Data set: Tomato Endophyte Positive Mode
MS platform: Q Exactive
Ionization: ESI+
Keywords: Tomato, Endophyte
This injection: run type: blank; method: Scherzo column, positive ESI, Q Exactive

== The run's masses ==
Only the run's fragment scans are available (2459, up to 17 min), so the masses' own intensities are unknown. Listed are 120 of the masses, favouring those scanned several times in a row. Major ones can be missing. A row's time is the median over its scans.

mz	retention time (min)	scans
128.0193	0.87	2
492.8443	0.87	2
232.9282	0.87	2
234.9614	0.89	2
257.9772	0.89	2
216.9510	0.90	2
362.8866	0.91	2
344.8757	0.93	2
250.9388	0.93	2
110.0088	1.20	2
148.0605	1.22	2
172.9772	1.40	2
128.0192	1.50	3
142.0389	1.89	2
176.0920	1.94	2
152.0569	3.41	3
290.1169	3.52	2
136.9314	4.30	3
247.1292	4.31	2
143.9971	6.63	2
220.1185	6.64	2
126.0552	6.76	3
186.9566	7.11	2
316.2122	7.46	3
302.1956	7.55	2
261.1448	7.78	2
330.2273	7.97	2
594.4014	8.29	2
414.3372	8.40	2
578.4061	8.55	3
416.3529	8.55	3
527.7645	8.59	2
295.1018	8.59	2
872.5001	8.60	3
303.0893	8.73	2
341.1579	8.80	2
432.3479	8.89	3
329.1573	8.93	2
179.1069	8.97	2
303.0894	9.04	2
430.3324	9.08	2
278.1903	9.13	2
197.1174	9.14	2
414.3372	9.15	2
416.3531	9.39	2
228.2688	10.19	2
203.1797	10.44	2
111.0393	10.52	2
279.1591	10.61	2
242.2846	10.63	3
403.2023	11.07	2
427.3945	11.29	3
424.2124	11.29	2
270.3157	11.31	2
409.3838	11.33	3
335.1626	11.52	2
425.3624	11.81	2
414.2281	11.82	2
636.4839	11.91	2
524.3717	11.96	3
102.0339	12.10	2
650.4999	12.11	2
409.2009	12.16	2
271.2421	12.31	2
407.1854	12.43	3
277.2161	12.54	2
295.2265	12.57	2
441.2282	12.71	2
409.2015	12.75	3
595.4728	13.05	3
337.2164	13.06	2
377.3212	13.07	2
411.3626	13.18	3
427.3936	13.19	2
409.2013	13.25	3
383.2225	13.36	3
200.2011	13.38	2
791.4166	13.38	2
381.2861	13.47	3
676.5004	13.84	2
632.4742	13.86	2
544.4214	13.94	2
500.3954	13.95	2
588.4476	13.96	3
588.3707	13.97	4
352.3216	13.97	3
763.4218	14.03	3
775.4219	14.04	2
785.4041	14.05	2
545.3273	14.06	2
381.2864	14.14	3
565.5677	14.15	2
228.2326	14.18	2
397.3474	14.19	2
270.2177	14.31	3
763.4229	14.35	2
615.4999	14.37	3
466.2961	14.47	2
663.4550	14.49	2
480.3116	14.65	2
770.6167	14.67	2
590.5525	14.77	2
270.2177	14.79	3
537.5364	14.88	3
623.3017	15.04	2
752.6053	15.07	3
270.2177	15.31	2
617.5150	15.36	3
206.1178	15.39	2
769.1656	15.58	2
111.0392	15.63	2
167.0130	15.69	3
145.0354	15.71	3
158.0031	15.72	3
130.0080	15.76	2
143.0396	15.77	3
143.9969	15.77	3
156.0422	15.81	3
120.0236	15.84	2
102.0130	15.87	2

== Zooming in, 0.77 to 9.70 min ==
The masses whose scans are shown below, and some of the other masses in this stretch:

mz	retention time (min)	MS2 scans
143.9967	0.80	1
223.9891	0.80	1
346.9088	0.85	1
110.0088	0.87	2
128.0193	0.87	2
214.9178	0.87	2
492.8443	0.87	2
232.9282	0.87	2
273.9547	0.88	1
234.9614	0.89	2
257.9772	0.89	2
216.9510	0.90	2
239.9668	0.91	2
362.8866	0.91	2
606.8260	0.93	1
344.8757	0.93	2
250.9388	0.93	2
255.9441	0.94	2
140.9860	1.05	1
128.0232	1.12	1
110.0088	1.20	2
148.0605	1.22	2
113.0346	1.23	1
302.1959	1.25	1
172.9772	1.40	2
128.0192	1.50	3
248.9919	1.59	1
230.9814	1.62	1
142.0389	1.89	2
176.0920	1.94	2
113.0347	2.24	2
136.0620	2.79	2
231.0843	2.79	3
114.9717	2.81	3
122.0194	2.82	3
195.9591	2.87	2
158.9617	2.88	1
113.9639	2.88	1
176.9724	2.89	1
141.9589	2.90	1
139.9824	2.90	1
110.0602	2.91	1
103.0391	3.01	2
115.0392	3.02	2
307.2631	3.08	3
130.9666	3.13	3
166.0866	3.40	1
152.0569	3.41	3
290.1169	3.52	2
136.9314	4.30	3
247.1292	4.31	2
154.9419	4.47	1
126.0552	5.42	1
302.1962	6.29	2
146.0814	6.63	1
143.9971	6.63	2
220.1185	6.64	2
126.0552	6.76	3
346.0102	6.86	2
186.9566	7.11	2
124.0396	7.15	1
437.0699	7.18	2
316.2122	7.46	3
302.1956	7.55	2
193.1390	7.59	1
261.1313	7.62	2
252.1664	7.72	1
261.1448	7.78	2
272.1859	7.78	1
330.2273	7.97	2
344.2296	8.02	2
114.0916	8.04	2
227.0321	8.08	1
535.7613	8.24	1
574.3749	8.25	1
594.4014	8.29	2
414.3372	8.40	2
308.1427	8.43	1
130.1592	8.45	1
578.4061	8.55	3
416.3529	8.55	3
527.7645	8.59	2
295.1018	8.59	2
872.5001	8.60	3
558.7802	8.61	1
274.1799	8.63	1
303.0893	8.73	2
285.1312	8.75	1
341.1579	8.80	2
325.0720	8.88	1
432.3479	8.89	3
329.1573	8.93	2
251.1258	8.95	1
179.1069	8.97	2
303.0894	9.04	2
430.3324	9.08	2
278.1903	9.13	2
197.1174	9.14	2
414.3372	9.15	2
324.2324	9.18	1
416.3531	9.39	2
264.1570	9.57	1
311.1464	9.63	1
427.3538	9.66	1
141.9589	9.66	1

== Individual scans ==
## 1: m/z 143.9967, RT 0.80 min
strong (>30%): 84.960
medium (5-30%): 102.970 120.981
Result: Probably not a sample metabolite as such: calcium adduct ion, CaC4H5N2Na+. Estimated probability 0.80.

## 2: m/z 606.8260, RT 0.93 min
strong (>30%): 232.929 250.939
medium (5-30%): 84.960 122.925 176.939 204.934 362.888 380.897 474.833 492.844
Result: Likely inorganic or metal-containing ion. Estimated probability 0.65.

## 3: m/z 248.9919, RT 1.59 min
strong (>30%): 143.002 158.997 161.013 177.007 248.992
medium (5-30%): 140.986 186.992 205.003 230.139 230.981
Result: Likely metal adduct ion. Estimated probability 0.57.

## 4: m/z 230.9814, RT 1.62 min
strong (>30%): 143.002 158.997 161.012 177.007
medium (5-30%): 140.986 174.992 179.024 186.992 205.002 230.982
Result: Likely metal adduct ion. Estimated probability 0.83.

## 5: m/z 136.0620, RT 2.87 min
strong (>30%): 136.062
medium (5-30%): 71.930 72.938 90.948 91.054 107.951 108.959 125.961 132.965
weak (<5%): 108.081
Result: Tentative composition C5H6N5+.

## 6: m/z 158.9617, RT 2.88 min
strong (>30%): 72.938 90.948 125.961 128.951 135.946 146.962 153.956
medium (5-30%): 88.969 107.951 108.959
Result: Likely salt cluster ion. Estimated probability 0.80.

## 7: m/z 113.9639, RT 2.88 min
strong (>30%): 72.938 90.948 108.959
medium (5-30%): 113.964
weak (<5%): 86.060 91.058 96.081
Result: Probably not a sample metabolite as such: iron adduct ion, FeC2H4NO+. Estimated probability 0.97.

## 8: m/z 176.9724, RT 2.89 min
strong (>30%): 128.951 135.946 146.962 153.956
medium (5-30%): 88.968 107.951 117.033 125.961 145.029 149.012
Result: Probably not a sample metabolite as such: iron adduct ion, FeC4H6N2ONa+. Estimated probability 0.93.

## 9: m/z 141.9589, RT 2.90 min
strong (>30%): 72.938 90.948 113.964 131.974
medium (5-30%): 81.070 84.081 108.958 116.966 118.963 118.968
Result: Likely inorganic or metal-containing ion. Estimated probability 0.80.

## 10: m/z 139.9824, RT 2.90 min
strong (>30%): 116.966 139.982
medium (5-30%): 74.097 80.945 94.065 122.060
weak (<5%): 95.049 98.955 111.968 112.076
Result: Likely inorganic or metal-containing ion. This scan alone may not settle the call. Estimated probability 0.78.

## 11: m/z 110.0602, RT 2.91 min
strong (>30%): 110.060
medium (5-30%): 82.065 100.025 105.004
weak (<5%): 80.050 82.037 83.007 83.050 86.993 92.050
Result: The ion is C6H8NO+.

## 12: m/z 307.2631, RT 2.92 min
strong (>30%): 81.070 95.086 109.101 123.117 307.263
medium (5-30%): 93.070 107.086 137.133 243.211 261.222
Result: C20H35O2+; most likely C20H34O2 as [M+H]+. No structure assigned. Estimated probability 0.97.
Annotated peaks: 81.070 = C6H9+; 93.070 = C7H9+; 95.086 = C7H11+; 107.086 = C8H11+; 109.101 = C8H13+; 123.117 = C9H15+; 137.133 = C10H17+; 243.211 = C18H27+; 261.222 = C18H29O+; 307.263 = precursor

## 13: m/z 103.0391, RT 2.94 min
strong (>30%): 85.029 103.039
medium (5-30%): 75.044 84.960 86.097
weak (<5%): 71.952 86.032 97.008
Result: Mass differences fit H2O to 85.029, CO to 75.044. Small ions: 85.029 C4H5O2+, 75.044 C3H7O2+. No formula scored well. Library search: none.

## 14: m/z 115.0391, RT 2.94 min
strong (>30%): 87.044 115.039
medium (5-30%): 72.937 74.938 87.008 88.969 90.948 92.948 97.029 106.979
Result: C5H7O3+; most likely C5H6O3 as [M+H]+. No structure assigned. Estimated probability 0.86.
Candidates for C5H6O3 [M+H]+, with the chance of each: 0.12 4-hydroxy-2,3-dihydropyran-6-one, O=C1C=C(O)CCO1; 0.06 2,3-dihydro-1,4-dioxepin-5-one, O=C1C=COCCO1; 0.05 CC1=C(O)C(=O)CO1; 0.77 other
Annotated peaks: 87.008 = C3H3O3+; 87.044 = C4H7O2+; 97.029 = C5H5O2+; 115.039 = precursor

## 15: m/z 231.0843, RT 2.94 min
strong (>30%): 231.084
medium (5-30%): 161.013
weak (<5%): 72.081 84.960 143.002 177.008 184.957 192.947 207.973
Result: Tentative composition C8H16NaO6+. This ion alone may not settle the call.

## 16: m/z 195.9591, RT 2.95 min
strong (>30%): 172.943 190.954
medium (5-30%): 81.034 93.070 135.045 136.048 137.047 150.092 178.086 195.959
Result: No formula scored well. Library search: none.

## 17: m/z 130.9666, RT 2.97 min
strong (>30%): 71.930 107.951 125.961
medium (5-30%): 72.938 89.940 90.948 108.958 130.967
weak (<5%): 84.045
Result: Likely inorganic or metal-containing ion. Estimated probability 0.80.

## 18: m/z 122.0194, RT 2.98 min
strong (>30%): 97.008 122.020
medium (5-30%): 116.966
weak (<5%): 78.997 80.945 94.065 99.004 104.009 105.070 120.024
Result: No formula scored well. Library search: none.

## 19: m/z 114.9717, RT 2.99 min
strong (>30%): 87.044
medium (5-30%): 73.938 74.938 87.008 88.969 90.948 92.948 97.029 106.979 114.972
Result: Likely inorganic or metal-containing ion. Estimated probability 0.80.

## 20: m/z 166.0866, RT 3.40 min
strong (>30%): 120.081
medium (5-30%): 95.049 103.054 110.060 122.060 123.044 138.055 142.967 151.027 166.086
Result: [M+H]+ of C9H11NO2, probably Phenylalanine, NC(Cc1ccccc1)C(=O)O. Estimated probability 0.73.
Candidates for C9H11NO2 [M+H]+, with the chance of each: 0.73 Phenylalanine, NC(Cc1ccccc1)C(=O)O; 0.27 other
Annotated peaks: 95.049 = C6H7O+; 103.054 = C8H7+; 110.060 = C6H8NO+; 120.081 = C8H10N+ phenylalanine immonium; 122.060 = C7H8NO+; 123.044 = C7H7O2+; 138.055 = C7H8NO2+; 166.086 = precursor

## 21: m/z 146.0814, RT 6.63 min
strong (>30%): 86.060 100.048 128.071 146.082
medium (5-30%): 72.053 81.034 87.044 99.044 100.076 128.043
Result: C6H12NO3+; most likely C6H11NO3 as [M+H]+. No structure assigned. Estimated probability 0.92.
Candidates for C6H11NO3 [M+H]+, with the chance of each: 0.31 4-acetamidobutanoate, CC(=O)NCCCC(=O)O; 0.69 other
Annotated peaks: 81.034 = C5H5O+; 86.060 = C4H8NO+; 87.044 = C4H7O2+; 99.044 = C5H7O2+; 100.076 = C5H10NO+; 128.071 = C6H10NO2+; 146.082 = precursor

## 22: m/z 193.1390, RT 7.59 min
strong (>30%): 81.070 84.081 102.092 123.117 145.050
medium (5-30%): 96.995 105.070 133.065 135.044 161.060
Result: Small ions: 102.092 C5H12NO+. No formula scored well. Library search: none.

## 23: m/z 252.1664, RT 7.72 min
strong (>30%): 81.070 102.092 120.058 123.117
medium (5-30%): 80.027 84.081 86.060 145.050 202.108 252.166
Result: No formula scored well. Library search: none.

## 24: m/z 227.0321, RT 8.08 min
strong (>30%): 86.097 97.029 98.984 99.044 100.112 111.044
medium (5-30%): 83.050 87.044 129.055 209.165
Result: Mass differences fit H3PO4 to 129.055. Small ions: 129.055 C6H9O3+, 99.044 C5H7O2+, 97.029 C5H5O2+, 87.044 C4H7O2+, 83.050 C5H7O+. No formula scored well. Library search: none.

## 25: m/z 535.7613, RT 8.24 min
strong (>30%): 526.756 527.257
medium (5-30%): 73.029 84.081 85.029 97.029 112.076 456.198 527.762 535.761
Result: Small ions: 112.076 C6H10NO+, 97.029 C5H5O2+, 85.029 C4H5O2+, 84.081 C5H10N+, 73.029 C3H5O2+. Often a marker: 84.081 (lysine or pipecolate immonium); isomers are possible. No formula scored well. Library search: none.

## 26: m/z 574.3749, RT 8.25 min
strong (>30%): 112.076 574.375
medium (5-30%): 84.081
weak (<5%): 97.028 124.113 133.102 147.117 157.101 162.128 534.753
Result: C33H52NO7+; most likely C33H51NO7 as [M+H]+. No structure assigned. Estimated probability 0.73.
Candidates for C33H51NO7 [M+H]+, with the chance of each: 0.05 Veratrosine, CC1=C2CC3C(CC=C4CC(OC5OC(CO)C(O)C(O)C5O)CCC43C)C2CCC12OC1CC(C)CNC1C2C; 0.05 CC1=C2CC3C(CC=C4CC(OC5C(O)OC(CO)C(O)C5O)CCC43C)C2CCC12OC1CC(C)CNC1C2C; 0.90 other
Annotated peaks: 84.081 = C5H10N+; 112.076 = C6H10NO+; 124.113 = C8H14N+; 133.102 = C10H13+; 157.101 = C12H13+; 162.128 = C11H16N+; 574.375 = precursor

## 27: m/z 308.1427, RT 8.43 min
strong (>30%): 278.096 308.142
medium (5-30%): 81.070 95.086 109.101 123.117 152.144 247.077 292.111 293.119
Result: Candidate ion formulas, none certain: C15H22N3O2S+ 0.53. The first would be C15H21N3O2S as [M+H]+. Assuming C15H22N3O2S+: assigned ions: 292.111 C14H18N3O2S+, 278.096 C13H16N3O2S+, 152.144 C10H18N+, 123.117 C9H15+, 109.101 C8H13+, 95.086 C7H11+, 81.070 C6H9+. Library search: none.

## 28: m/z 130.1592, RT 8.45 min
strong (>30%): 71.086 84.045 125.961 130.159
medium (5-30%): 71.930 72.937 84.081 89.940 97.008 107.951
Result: The ion is C8H20N+.

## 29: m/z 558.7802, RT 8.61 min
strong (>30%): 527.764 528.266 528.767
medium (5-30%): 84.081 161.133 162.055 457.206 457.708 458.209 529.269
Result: Small ions: 161.133 C12H17+, 84.081 C5H10N+. No formula scored well. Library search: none.

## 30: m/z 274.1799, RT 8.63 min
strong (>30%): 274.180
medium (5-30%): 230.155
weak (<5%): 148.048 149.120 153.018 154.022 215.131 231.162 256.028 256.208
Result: Tentative composition C17H24NO2+. Estimated probability 0.83.
Annotated peaks: 149.120 = C10H15N+•; 215.131 = C14H17NO+•; 230.155 = C15H20NO+; 231.162 = C15H21NO+•; 274.180 = precursor

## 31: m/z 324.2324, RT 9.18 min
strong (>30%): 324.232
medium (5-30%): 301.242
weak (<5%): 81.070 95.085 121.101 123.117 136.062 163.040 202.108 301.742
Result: Small ions: 123.117 C9H15+, 121.101 C9H13+, 95.085 C7H11+, 81.070 C6H9+. No formula scored well. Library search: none.

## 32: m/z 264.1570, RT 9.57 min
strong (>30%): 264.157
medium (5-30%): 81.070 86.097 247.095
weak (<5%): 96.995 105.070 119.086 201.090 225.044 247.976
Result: Small ions: 86.097 C5H12N+, 81.070 C6H9+. Often a marker: 86.097 (leucine or isoleucine immonium); isomers are possible. No formula scored well. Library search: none.

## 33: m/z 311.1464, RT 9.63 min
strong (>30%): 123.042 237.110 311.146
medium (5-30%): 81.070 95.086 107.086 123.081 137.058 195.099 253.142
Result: Tentative composition C14H24NaO6+. This scan alone may not settle the call. Estimated probability 0.73.
Annotated peaks: 81.070 = C6H9+; 95.086 = C7H11+; 107.086 = C8H11+; 123.042 = C5H8NaO2+; 123.081 = C8H11O+; 137.058 = C6H10NaO2+; 195.099 = C9H16NaO3+; 237.110 = C11H18NaO4+; 253.142 = C12H22NaO4+; 311.146 = precursor

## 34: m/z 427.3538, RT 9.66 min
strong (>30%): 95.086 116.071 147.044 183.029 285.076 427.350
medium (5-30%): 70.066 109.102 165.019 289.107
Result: Small ions: 116.071 C5H10NO2+, 109.102 C8H13+, 95.086 C7H11+, 70.066 C4H8N+. Often a marker: 70.066 (proline immonium); isomers are possible. No formula scored well. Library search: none.

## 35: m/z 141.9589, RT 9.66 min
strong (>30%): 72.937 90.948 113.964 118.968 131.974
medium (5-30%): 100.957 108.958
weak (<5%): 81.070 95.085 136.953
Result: Likely inorganic or metal-containing ion. Estimated probability 0.80.

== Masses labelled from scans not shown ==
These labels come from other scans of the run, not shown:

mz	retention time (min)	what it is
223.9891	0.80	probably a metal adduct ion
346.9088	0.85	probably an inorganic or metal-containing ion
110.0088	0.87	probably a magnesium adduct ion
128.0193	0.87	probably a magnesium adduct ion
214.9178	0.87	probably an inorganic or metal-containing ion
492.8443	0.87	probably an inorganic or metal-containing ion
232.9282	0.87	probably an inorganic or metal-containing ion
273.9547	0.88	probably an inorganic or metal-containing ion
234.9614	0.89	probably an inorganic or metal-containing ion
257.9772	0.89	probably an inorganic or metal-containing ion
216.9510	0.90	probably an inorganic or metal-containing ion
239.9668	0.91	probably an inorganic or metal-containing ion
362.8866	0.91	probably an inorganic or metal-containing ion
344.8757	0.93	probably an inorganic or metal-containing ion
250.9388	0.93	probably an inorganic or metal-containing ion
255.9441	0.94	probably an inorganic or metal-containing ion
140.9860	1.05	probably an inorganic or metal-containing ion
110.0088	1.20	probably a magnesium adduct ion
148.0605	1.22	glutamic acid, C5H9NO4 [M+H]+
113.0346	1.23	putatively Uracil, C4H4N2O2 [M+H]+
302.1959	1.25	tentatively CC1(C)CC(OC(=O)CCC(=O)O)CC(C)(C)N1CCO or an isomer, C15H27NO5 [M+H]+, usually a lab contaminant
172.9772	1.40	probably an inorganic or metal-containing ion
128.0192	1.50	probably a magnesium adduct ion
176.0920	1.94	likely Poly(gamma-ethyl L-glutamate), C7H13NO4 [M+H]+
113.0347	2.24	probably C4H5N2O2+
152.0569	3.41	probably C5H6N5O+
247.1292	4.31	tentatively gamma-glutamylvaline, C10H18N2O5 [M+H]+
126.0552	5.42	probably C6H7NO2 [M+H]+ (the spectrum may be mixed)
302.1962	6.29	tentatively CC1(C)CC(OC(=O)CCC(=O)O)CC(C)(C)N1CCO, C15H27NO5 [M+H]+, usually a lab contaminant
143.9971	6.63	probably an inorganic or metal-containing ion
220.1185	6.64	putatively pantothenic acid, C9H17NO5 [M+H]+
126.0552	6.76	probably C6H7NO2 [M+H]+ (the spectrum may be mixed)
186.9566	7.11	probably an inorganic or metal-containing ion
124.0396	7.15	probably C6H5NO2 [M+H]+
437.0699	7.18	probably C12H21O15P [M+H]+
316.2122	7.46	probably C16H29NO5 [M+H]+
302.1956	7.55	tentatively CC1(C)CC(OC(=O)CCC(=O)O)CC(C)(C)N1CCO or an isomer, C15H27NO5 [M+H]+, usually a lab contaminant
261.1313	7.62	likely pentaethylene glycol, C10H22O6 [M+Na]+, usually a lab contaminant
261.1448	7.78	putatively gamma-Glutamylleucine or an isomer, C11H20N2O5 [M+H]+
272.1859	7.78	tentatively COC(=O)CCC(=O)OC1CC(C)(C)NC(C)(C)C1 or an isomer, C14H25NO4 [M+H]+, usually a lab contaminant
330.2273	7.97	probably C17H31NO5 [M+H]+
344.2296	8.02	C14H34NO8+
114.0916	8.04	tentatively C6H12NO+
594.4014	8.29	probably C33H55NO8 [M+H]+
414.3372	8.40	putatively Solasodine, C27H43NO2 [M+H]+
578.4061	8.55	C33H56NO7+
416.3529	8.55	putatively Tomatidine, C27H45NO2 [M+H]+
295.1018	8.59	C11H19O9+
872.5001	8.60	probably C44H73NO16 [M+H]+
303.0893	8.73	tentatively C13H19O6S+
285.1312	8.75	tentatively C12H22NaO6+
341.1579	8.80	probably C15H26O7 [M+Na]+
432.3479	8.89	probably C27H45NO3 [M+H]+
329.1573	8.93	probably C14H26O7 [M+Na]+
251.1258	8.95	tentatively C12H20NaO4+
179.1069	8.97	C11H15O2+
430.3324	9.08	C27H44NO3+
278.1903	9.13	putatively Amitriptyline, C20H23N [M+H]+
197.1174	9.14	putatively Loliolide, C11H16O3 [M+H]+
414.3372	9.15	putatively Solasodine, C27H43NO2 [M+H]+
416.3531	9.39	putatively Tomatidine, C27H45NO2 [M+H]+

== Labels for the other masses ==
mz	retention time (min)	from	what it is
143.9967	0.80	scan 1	probably a calcium adduct ion
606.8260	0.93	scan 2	probably an inorganic or metal-containing ion
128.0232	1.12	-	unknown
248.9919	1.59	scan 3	probably a metal adduct ion
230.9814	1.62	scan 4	probably a metal adduct ion
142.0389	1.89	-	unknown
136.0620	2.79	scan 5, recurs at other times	tentatively C5H6N5+ (perhaps background, or a peak's tail)
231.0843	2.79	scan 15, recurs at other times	tentatively C8H16NaO6+ (perhaps background, or a peak's tail)
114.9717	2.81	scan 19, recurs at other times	probably an inorganic or metal-containing ion (perhaps background, or a peak's tail)
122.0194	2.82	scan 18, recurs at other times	unknown (perhaps background, or a peak's tail)
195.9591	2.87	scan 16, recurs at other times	unknown (perhaps background, or a peak's tail)
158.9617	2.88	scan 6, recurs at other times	probably a salt cluster ion (perhaps background, or a peak's tail)
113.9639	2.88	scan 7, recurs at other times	probably an iron adduct ion (perhaps background, or a peak's tail)
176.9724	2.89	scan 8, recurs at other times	probably an iron adduct ion (perhaps background, or a peak's tail)
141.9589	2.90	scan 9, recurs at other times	probably an inorganic or metal-containing ion (perhaps background, or a peak's tail)
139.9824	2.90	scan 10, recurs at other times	probably an inorganic or metal-containing ion (perhaps background, or a peak's tail)
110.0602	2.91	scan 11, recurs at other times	probably C6H8NO+ (perhaps background, or a peak's tail)
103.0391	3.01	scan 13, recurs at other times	unknown (perhaps background, or a peak's tail)
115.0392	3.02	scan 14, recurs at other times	probably C5H6O3 [M+H]+ (perhaps background, or a peak's tail)
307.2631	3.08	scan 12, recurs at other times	probably C20H34O2 [M+H]+ (perhaps background, or a peak's tail)
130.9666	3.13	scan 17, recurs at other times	probably an inorganic or metal-containing ion (perhaps background, or a peak's tail)
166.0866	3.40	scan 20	likely Phenylalanine, C9H11NO2 [M+H]+
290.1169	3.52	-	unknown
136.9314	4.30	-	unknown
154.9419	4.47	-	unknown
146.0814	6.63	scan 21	probably C6H11NO3 [M+H]+
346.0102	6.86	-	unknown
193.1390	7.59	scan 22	unknown
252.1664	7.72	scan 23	unknown
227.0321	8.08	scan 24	unknown
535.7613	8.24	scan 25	unknown
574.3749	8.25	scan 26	probably C33H51NO7 [M+H]+
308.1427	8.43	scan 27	unknown
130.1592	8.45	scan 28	probably C8H20N+
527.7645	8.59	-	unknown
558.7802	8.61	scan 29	unknown
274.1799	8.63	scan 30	tentatively C17H24NO2+
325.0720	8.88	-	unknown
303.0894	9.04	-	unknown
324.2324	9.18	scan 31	unknown
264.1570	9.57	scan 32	unknown
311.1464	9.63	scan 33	tentatively C14H24NaO6+
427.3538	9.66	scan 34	unknown
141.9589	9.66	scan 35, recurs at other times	probably an inorganic or metal-containing ion (perhaps background, or a peak's tail)